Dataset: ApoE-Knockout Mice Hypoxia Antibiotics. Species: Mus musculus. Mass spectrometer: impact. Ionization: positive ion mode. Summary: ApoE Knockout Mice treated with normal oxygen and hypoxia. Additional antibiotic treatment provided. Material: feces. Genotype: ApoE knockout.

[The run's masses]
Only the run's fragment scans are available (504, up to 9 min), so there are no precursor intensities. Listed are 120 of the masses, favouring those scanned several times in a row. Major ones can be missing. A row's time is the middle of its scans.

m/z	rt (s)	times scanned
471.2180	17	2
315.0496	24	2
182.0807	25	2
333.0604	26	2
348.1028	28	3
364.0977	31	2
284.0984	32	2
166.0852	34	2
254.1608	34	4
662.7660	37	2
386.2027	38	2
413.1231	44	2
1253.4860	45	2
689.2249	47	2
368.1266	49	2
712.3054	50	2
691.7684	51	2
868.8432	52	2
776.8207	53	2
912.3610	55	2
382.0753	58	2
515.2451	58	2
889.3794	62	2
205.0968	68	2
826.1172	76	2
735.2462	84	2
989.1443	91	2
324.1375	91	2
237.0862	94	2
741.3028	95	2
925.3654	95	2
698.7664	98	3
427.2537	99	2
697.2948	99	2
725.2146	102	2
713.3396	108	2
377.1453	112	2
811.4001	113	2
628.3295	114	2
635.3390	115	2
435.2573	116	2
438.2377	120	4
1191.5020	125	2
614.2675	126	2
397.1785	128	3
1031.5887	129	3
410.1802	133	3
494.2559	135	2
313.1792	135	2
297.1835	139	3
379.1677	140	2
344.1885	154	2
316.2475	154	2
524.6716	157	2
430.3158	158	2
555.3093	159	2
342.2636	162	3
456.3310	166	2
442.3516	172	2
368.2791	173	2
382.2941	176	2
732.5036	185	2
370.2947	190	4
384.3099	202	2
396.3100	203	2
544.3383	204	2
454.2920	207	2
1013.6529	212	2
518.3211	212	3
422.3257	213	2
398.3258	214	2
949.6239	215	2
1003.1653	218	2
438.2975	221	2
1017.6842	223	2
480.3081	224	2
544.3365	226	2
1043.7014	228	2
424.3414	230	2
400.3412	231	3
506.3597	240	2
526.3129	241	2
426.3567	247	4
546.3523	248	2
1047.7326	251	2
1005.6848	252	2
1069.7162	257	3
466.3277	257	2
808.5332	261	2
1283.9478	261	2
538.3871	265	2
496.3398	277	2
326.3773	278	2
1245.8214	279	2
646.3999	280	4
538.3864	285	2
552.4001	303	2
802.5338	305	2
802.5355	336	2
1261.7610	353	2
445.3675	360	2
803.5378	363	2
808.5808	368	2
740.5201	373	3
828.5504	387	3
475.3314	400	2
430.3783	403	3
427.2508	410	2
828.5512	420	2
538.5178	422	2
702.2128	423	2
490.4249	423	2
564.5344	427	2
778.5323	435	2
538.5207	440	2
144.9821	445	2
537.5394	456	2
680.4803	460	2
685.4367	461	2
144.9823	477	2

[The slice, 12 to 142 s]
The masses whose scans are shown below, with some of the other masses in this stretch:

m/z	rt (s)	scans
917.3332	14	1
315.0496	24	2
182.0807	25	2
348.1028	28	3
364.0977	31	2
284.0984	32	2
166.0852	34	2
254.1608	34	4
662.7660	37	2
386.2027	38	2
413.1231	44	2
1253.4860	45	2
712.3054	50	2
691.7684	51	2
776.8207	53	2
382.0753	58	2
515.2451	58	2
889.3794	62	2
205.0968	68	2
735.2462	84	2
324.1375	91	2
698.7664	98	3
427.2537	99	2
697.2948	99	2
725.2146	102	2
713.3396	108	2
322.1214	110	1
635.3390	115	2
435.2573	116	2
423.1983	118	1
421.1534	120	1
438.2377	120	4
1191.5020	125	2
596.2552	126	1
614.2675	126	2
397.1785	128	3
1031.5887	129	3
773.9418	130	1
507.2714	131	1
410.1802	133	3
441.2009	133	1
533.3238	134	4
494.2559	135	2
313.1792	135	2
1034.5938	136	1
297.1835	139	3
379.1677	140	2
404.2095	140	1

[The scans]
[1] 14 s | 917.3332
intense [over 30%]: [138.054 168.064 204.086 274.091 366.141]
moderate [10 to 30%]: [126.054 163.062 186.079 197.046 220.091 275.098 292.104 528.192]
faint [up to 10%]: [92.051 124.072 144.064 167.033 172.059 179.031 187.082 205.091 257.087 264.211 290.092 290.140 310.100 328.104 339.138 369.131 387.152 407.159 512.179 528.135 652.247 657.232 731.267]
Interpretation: Ion formula probably C35H57N4O24+. (p = 0.78).
Peaks: 512.179 C16H34NO17+; 387.152 C20H23N2O6+; 366.141 C20H20N3O4+; 328.104 C20H14N3O2+; 310.100 C13H16N3O6+; 292.104 C14H16N2O5+•; 290.092 C17H12N3O2+; 275.098 C9H15N4O6+; 274.091 C11H16NO7+; 257.087 C9H13N4O5+; 220.091 C7H14N3O5+; 204.086 C8H14NO5+; 197.046 C12H7NO2+•; 172.059 C7H10NO4+; 168.064 C8H10NO3+; 167.033 C8H7O4+; 163.062 C9H9NO2+•; 138.054 C7H8NO2+; 126.054 C6H8NO2+

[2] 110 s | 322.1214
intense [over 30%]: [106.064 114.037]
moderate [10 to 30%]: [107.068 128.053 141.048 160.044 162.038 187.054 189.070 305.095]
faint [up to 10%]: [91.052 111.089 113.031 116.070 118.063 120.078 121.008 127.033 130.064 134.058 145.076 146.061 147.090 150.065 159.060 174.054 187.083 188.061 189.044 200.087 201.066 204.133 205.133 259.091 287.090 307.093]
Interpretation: Ion C15H20N3O3S+, likely [M+H]+ of C15H19N3O3S; structure open. (p = 0.86).
Peaks: 305.095 C15H17N2O3S+ loss of NH3; 205.133 C12H17N2O+ loss of C3H3NO2S; 201.066 C11H9N2O2+ loss of C4H11NOS; 187.054 C7H11N2O2S+ loss of C8H9NO; 174.054 C10H8NO2+ loss of C5H12N2OS; 150.065 C7H8N3O+ loss of C8H12O2S; 147.090 C9H11N2+ loss of C6H9NO3S; 141.048 C6H9N2S+ loss of C9H11NO3; 130.064 C9H8N+ loss of C6H12N2O3S; 128.053 C6H10NS+ loss of C9H10N2O3; 116.070 C5H10NO2+; 114.037 C5H8NS+; 106.064 C7H8N+

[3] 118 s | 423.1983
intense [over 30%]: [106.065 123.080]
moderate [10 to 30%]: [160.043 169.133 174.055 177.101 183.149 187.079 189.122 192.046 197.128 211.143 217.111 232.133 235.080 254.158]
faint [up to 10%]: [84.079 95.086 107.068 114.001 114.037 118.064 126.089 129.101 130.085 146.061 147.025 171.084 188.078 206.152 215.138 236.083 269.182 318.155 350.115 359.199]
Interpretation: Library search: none. No formula scored well. Low-mass fragments fit 123.080 C8H11O+, 106.065 C7H8N+, 95.086 C7H11+.

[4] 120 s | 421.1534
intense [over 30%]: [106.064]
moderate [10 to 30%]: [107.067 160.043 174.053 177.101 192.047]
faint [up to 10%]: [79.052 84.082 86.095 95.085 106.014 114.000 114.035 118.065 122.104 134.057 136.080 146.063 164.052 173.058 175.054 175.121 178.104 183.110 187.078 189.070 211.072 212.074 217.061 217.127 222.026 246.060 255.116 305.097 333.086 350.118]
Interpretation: [M+H]+ of C19H24N4O5S; a weak lead is CC(N)C(=O)NC(C(=O)NC1C(=O)N2C1SC(C)(C)C2C(=O)O)c1ccccc1 or something close to it. (p = 0.59).
Peaks: 255.116 C12H19N2O2S+ loss of C7H6N2O3; 217.127 C8H17N4O3+; 212.074 C10H14NO2S+; 192.047 C10H10NOS+; 177.101 C10H13N2O+; 174.053 C10H8NO2+; 173.058 C11H9O2+; 164.052 C9H10NS+; 146.063 C6H12NOS+; 118.065 C8H8N+; 114.000 C4H4NOS+; 106.064 C7H8N+; 95.085 C7H11+

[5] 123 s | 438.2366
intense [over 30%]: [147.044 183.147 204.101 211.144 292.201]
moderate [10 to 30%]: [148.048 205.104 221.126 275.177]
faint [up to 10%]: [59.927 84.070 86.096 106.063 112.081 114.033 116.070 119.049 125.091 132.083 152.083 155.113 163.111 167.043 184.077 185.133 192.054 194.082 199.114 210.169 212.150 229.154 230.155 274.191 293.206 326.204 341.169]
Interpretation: Likely Dicoumaroyl Spermidine, O=C(C=Cc1ccc(O)cc1)NCCCCNCCCNC(=O)C=Cc1ccc(O)cc1 or a close isomer (C25H31N3O4, [M+H]+). (p = 0.77).
Structure candidates for C25H31N3O4 [M+H]+, most likely first: Dicoumaroyl Spermidine, O=C(C=Cc1ccc(O)cc1)NCCCCNCCCNC(=O)C=Cc1ccc(O)cc1: 0.40; O=C1CC(c2ccc(O)cc2)NCCCN(C(=O)C=Cc2ccc(O)cc2)CCCCN1: 0.21; something else: 0.39
Peaks: 292.201 C16H26N3O2+ loss of C9H6O2; 275.177 C21H23+ loss of C4H9N3O4; 229.154 C11H21N2O3+; 221.126 C12H17N2O2+; 211.144 C11H19N2O2+; 204.101 C12H14NO2+; 183.147 C10H19N2O+; 167.043 C7H7N2O3+; 163.111 C11H15O+; 147.044 C9H7O2+; 119.049 C8H7O+; 116.070 C5H10NO2+; 86.096 C5H12N+

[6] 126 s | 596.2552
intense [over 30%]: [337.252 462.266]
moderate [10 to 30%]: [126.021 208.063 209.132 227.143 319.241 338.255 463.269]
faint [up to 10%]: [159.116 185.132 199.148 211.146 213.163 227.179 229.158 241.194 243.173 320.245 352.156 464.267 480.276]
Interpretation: [M+H]+ of C26H45NO10S2; a weak lead is 3-Sulfocholyltaurine, CC(CCC(=O)NCCS(=O)(=O)O)C1CCC2C3C(O)CC4CC(OS(=O)(=O)O)CCC4(C)C3CC(O)C12C or something close to it. (p = 0.53). Class: Steroids and steroid derivatives.
Structure candidates for C26H45NO10S2 [M+H]+, most likely first: 3-Sulfocholyltaurine, CC(CCC(=O)NCCS(=O)(=O)O)C1CCC2C3C(O)CC4CC(OS(=O)(=O)O)CCC4(C)C3CC(O)C12C: 0.40; CC(CCC(=O)NCCS(=O)(=O)O)C1CCC2C3C(OS(=O)(=O)O)CC4CC(O)CCC4(C)C3CC(O)C12C: 0.13; CC(CCC(=O)NCCS(=O)(=O)O)C1CCC2C3C(OS(=O)(=O)O)C(O)C4CC(O)CCC4(C)C3CCC12C: 0.06; something else: 0.41
Peaks: 464.267 C22H42NO7S+ loss of C4H4O3S; 319.241 C24H31+; 241.194 C18H25+; 227.179 C17H23+; 227.143 C16H19O+; 213.163 C16H21+; 209.132 C16H17+; 208.063 C7H14NO4S+; 199.148 C15H19+; 185.132 C14H17+; 159.116 C12H15+; 126.021 C2H8NO3S+

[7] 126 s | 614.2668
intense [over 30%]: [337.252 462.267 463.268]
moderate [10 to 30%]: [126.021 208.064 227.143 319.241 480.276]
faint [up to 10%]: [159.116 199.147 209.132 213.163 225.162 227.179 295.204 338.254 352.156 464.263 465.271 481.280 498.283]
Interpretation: Ion formula probably C26H48NO11S2+. This ion alone may not settle the call. (p = 0.78).
Peaks: 337.252 C24H33O+; 319.241 C24H31+; 227.179 C17H23+; 225.162 C17H21+; 213.163 C16H21+; 209.132 C16H17+; 208.064 C7H14NO4S+; 199.147 C15H19+; 159.116 C12H15+; 126.021 C2H8NO3S+

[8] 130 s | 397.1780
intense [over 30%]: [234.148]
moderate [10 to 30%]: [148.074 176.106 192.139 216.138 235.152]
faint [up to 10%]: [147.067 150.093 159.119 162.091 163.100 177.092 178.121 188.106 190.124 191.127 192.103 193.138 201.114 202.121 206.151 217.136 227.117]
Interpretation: Ion formula probably C19H29N2O5S+. (p = 0.56).
Peaks: 234.148 C14H20NO2+ loss of C5H9NO3S; 217.136 C10H21N2OS+ loss of C9H8O4; 216.138 C14H18NO+ loss of C5H11NO4S; 202.121 C13H16NO+ loss of C6H13NO4S; 192.103 C8H18NO2S+; 191.127 C9H19O4+; 190.124 C9H20NOS+; 188.106 C12H14NO+; 176.106 C11H14NO+; 159.119 C9H19S+; 148.074 C9H10NO+

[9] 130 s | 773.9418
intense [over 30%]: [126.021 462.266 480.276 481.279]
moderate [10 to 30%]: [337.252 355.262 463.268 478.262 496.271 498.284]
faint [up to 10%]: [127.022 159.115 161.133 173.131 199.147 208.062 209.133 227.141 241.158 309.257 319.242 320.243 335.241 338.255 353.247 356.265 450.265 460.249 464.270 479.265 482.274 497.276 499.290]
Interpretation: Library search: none. No formula scored well. Low-mass fragments fit 173.131 C13H17+, 161.133 C12H17+, 159.115 C12H15+.

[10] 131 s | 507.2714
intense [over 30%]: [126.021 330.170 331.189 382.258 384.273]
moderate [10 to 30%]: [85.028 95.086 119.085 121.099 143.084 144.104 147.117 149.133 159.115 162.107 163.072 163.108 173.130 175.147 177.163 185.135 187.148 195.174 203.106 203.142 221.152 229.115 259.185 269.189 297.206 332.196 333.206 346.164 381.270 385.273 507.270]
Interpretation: Ion C23H43N2O8S+, likely [M+H]+ of C23H42N2O8S; structure open. A better scan would help confirm this. (p = 0.70).
Peaks: 507.270 precursor; 385.273 C22H41O3S+ loss of CH2N2O5; 384.273 C21H38NO5+ loss of C2H5NO3S; 332.196 C20H28O4+•; 331.189 C20H27O4+; 330.170 C16H28NO4S+ loss of C7H15NO4; 297.206 C17H29O4+; 269.189 C19H25O+; 221.152 C14H21O2+; 203.142 C14H19O+; 203.106 C13H15O2+; 195.174 C13H23O+; 187.148 C14H19+; 185.135 C11H21S+; 177.163 C13H21+; 175.147 C13H19+; 159.115 C12H15+; 143.084 C11H11+; 126.021 C2H8NO3S+; 119.085 C9H11+; 85.028 C4H5O2+

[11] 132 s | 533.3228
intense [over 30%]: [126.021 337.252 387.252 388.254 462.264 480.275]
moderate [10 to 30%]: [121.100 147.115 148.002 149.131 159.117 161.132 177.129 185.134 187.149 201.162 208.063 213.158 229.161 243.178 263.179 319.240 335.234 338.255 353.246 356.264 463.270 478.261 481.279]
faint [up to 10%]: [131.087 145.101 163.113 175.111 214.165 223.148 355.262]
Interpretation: Likely taurohyocholic acid, CC(CCC(=O)NCCS(=O)(=O)O)C1CCC2C3C(O)C(O)C4CC(O)CCC4(C)C3CCC12C or a close isomer (C26H45NO7S, [M+NH4]+). A better scan would help confirm this. (p = 0.72).
Structure candidates for C26H45NO7S [M+NH4]+, most likely first: taurohyocholic acid, CC(CCC(=O)NCCS(=O)(=O)O)C1CCC2C3C(O)C(O)C4CC(O)CCC4(C)C3CCC12C: 0.36; CC(CCC(=O)NCCS(=O)(=O)O)C1CCC2C3(O)CCC4CC(O)CCC4(C)C3CC(O)C12C: 0.12; CC(CCC(=O)NCCS(=O)(=O)O)C1CCC2C3C(O)CC4CC(O)CCC4(C)C3(O)CCC12C: 0.03; CC(CCC(=O)NCCS(=O)(=O)O)C1CCC2(O)C3C(O)CC4CC(O)CCC4(C)C3CCC12C: 0.03; something else: 0.46
Peaks: 480.275 C26H42NO5S+ loss of 2 H2O + NH3; 462.264 C26H40NO4S+; 355.262 C24H35O2+; 263.179 C20H23+; 243.178 C14H27OS+; 229.161 C13H25OS+; 223.148 C17H19+; 213.158 C11H21N2O2+; 208.063 C7H14NO4S+; 201.162 C15H21+; 187.149 C11H23S+; 185.134 C11H21S+; 177.129 C9H21OS+; 175.111 C12H15O+; 161.132 C12H17+; 149.131 C11H17+; 145.101 C11H13+; 126.021 C2H8NO3S+; 121.100 C9H13+

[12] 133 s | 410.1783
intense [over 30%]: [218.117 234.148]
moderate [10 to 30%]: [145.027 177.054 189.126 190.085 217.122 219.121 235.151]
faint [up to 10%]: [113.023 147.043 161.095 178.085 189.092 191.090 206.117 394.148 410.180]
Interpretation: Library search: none. Ranked ion formulas (unconfirmed): C20H28NO8+, score 0.10. Low-mass fragments fit 113.023 C5H5O3+.

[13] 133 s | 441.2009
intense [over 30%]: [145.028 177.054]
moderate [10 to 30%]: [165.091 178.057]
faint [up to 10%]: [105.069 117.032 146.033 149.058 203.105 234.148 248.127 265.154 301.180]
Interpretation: Likely Diferuloyl putrescine, COc1cc(C=CC(=O)NCCCCNC(=O)C=Cc2ccc(O)c(OC)c2)ccc1O (C24H28N2O6, [M+H]+). (p = 0.89).
Structure candidates for C24H28N2O6 [M+H]+, most likely first: Diferuloyl putrescine, COc1cc(C=CC(=O)NCCCCNC(=O)C=Cc2ccc(O)c(OC)c2)ccc1O: 0.89; something else: 0.11
Peaks: 265.154 C14H21N2O3+ from *NCCCCNC(=O)C=Cc1ccc(O)c(OC)c1; 234.148 C14H20NO2+; 203.105 C13H15O2+; 177.054 C10H9O3+ feruloyl acylium; 165.091 C10H13O2+; 145.028 C9H5O2+; 117.032 C8H5O+

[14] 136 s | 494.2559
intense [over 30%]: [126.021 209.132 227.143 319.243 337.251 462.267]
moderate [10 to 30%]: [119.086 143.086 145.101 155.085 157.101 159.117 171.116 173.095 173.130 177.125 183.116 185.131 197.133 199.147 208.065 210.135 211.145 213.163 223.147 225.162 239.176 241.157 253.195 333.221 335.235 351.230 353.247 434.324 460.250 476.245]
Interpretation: Ion formula probably C26H40NO6S+. (p = 0.71). Class: Steroids and steroid derivatives.
Peaks: 476.245 C26H38NO5S+ loss of H2O; 351.230 C24H31O2+; 337.251 C24H33O+ loss of C2H7NO5S; 335.235 C24H31O+; 319.243 C21H35S+ loss of C5H5NO6; 253.195 C19H25+; 241.157 C17H21O+; 225.162 C17H21+; 223.147 C17H19+; 213.163 C16H21+; 209.132 C16H17+; 199.147 C15H19+; 185.131 C14H17+; 183.116 C14H15+; 173.095 C12H13O+; 171.116 C13H15+; 157.101 C12H13+; 155.085 C12H11+; 145.101 C11H13+; 126.021 C2H8NO3S+

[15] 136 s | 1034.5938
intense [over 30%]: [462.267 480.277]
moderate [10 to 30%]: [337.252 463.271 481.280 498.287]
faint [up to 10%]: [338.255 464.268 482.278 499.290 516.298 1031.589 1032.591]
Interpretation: Ion C46H92N5O16S2+, likely [2M+NH4]+ of C23H44N2O8S; structure open. This ion alone may not settle the call. (p = 0.77)

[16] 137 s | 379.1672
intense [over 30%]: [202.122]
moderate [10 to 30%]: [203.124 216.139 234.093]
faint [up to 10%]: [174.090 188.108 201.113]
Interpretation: Ion C19H27N2O4S+, likely [M+H]+ of C19H26N2O4S; structure open. A better scan would help confirm this. (p = 0.73).
Peaks: 234.093 C13H16NOS+ loss of C6H11NO3; 202.122 C13H16NO+ loss of C6H11NO3S; 174.090 C11H12NO+

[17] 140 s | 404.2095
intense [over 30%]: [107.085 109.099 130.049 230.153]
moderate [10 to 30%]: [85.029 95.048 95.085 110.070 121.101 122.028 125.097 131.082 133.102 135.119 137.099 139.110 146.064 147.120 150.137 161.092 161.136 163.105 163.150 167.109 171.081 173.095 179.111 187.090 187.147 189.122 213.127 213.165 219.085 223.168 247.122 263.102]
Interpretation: Ion formula probably C19H34NO6S+. A better scan would help confirm this.

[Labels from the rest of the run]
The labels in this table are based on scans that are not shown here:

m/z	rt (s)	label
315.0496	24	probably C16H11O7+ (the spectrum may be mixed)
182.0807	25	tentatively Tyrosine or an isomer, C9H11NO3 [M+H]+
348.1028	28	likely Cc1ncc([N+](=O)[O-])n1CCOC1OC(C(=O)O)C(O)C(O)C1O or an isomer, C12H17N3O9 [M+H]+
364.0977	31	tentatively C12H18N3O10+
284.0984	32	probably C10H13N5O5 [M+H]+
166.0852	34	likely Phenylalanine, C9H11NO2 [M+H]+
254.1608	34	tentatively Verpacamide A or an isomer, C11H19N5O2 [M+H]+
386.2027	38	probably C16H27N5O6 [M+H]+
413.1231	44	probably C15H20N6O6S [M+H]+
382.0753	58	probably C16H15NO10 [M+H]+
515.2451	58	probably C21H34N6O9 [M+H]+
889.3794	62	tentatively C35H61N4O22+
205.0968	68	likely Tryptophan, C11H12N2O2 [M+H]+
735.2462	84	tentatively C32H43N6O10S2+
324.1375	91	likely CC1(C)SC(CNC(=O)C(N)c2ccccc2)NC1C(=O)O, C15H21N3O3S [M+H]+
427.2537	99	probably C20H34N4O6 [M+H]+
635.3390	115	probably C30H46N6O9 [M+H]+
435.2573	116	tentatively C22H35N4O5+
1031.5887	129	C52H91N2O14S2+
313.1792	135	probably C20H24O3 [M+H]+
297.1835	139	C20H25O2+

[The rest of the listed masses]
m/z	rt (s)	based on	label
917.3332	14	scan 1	tentatively C35H57N4O24+
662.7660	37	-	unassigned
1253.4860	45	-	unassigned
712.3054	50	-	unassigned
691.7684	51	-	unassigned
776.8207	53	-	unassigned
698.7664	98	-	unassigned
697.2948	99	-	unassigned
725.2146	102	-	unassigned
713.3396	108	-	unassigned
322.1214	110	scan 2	probably C15H19N3O3S [M+H]+
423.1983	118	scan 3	unassigned
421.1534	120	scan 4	tentatively CC(N)C(=O)NC(C(=O)NC1C(=O)N2C1SC(C)(C)C2C(=O)O)c1ccccc1 or an isomer, C19H24N4O5S [M+H]+
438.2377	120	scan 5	likely Dicoumaroyl Spermidine or an isomer, C25H31N3O4 [M+H]+
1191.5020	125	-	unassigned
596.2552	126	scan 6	tentatively 3-Sulfocholyltaurine or an isomer, C26H45NO10S2 [M+H]+
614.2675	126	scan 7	tentatively C26H48NO11S2+
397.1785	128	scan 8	tentatively C19H29N2O5S+
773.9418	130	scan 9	unassigned
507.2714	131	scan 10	probably C23H42N2O8S [M+H]+
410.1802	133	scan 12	unassigned
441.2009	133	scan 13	likely Diferuloyl putrescine, C24H28N2O6 [M+H]+
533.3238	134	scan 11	likely taurohyocholic acid or an isomer, C26H45NO7S [M+NH4]+
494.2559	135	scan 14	tentatively C26H40NO6S+
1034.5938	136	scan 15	probably C23H44N2O8S [2M+NH4]+
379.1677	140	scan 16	probably C19H26N2O4S [M+H]+
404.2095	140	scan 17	tentatively C19H34NO6S+